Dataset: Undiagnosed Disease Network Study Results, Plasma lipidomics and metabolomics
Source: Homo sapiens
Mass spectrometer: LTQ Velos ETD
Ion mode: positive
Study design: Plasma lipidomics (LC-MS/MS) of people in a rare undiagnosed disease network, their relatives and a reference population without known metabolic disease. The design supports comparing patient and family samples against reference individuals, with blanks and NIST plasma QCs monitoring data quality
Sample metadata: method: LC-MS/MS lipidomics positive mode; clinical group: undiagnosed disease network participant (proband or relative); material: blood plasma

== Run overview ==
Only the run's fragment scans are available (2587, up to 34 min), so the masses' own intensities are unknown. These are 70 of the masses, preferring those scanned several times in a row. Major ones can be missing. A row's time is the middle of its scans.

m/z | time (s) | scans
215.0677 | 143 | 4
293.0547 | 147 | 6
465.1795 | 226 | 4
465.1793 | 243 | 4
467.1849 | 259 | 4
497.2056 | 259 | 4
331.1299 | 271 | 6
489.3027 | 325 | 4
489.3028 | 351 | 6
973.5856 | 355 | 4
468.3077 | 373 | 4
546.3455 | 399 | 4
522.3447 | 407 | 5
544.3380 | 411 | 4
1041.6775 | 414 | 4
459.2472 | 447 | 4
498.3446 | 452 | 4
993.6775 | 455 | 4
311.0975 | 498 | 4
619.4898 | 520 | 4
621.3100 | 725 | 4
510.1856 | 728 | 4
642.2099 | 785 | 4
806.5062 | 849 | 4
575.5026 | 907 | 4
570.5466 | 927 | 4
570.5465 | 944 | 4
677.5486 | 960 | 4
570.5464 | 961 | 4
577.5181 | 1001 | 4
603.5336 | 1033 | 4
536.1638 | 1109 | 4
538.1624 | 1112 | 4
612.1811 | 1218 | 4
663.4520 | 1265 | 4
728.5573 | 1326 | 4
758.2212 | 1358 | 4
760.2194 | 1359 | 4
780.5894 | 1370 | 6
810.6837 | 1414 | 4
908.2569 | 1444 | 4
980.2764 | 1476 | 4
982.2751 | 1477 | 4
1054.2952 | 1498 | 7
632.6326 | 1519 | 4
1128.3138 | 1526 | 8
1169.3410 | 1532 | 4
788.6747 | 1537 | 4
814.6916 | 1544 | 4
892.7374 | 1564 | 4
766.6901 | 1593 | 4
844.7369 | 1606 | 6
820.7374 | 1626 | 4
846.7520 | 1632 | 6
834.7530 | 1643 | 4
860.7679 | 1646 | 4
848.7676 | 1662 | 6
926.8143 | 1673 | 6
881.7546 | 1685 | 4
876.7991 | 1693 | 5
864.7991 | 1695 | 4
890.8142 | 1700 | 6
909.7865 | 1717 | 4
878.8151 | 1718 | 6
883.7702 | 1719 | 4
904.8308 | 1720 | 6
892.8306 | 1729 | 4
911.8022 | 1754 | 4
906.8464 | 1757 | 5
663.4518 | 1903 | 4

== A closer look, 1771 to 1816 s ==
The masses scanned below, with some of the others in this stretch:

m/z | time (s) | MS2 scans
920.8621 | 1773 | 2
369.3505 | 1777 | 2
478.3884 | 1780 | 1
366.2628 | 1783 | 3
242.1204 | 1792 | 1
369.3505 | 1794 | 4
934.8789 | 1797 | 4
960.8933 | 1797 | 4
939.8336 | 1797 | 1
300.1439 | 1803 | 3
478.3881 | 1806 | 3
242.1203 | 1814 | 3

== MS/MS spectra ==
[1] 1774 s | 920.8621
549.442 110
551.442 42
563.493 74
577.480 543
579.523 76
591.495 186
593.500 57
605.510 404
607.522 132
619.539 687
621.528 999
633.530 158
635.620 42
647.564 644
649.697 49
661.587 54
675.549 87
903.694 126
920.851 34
Ion formula probably C58H114NO6+. Much of the strong signal is not assigned to this ion.

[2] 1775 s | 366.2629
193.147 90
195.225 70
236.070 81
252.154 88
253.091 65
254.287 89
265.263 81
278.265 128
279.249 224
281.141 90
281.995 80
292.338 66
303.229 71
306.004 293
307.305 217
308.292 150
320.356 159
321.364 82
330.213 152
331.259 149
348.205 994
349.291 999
Ion formula probably C21H36NO4+. This scan alone may not settle the call. Much of the strong signal is not assigned to this ion.

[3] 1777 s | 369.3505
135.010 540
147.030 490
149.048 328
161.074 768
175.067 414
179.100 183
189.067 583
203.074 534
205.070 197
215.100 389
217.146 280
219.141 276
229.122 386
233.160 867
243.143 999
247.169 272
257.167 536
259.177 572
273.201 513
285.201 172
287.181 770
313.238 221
The ion is C27H45+. This scan alone may not settle the call. Much of the strong signal is not assigned to this ion.

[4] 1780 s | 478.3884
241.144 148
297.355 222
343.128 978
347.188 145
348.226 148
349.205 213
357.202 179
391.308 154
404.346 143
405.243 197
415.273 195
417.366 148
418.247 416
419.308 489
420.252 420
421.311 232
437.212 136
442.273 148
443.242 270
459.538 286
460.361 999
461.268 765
Ion formula probably C29H52NO4+. Much of the strong signal is not assigned to this ion.

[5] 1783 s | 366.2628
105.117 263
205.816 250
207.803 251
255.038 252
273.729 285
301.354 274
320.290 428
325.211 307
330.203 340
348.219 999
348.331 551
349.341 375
Ion formula probably C21H36NO4+. This scan alone may not settle the call.

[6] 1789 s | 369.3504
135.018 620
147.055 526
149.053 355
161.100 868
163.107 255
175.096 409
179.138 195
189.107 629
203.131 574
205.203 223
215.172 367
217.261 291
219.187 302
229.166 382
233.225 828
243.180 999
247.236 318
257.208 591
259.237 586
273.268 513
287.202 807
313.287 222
Ion formula probably C27H45+. This scan alone may not settle the call. Much of the strong signal is not assigned to this ion.

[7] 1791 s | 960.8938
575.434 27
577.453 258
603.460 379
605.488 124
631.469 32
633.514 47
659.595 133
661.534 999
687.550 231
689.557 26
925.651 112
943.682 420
Ion formula probably C61H118NO6+. Much of the strong signal is not assigned to this ion.

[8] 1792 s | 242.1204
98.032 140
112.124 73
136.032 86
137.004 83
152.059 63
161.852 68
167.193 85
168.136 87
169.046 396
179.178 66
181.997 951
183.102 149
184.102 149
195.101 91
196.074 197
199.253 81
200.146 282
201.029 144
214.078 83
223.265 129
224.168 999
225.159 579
Ion formula probably C12H20NO2S+. This scan alone may not settle the call. Much of the strong signal is not assigned to this ion.

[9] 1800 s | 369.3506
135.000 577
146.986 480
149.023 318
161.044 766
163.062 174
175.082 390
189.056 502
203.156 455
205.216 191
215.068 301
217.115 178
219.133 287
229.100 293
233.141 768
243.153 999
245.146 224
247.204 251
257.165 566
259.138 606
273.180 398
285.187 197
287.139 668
The ion is C27H45+. This scan alone may not settle the call. Much of the strong signal is not assigned to this ion.

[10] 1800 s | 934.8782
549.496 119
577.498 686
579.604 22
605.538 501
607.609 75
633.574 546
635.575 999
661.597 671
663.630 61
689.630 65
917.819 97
The ion is C59H116NO6+.

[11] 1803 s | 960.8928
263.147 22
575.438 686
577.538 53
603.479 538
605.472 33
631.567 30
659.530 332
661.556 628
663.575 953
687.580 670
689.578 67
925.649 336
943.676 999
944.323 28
Ion formula probably C61H118NO6+. Much of the strong signal is not assigned to this ion.

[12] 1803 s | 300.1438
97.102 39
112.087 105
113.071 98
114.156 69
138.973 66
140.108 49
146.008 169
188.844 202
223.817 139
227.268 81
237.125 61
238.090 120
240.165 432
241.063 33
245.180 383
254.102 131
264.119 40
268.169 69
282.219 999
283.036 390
Neutral losses: C2H6O to 254.102. Small ions: 113.071 C5H9N2O+, 112.087 C5H10N3+. No confident formula. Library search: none.

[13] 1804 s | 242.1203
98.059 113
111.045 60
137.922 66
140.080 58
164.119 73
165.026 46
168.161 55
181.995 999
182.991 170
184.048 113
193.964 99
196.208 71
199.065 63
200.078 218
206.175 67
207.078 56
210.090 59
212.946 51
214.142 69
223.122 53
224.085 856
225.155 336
Ion formula probably C12H20NO2S+. This scan alone may not settle the call. Much of the strong signal is not assigned to this ion.

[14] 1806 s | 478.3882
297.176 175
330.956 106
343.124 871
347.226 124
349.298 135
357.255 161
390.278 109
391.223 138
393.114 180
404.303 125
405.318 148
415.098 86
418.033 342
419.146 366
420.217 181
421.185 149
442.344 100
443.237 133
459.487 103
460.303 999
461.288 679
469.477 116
Ion formula probably C29H52NO4+. This scan alone may not settle the call. Much of the strong signal is not assigned to this ion.

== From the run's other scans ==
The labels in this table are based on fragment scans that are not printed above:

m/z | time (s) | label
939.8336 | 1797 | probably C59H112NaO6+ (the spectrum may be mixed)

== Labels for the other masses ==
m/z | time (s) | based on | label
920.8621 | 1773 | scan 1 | tentatively C58H114NO6+ (the spectrum may be mixed)
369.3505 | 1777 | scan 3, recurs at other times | probably C27H45+ (the spectrum may be mixed) (perhaps background, or a peak's tail)
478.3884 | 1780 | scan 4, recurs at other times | tentatively C29H52NO4+ (the spectrum may be mixed) (perhaps background, or a peak's tail)
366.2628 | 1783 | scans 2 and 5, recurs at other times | tentatively C21H36NO4+ (the spectrum may be mixed) (perhaps background, or a peak's tail)
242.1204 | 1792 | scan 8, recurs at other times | tentatively C12H20NO2S+ (the spectrum may be mixed) (perhaps background, or a peak's tail)
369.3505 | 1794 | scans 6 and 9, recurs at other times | tentatively C27H45+ (the spectrum may be mixed) (perhaps background, or a peak's tail)
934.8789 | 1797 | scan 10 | probably C59H116NO6+
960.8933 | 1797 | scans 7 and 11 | tentatively C61H118NO6+ (the spectrum may be mixed)
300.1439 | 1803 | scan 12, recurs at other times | not assigned (perhaps background, or a peak's tail)
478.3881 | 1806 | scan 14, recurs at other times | tentatively C29H52NO4+ (the spectrum may be mixed) (perhaps background, or a peak's tail)
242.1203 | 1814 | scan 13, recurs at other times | tentatively C12H20NO2S+ (the spectrum may be mixed) (perhaps background, or a peak's tail)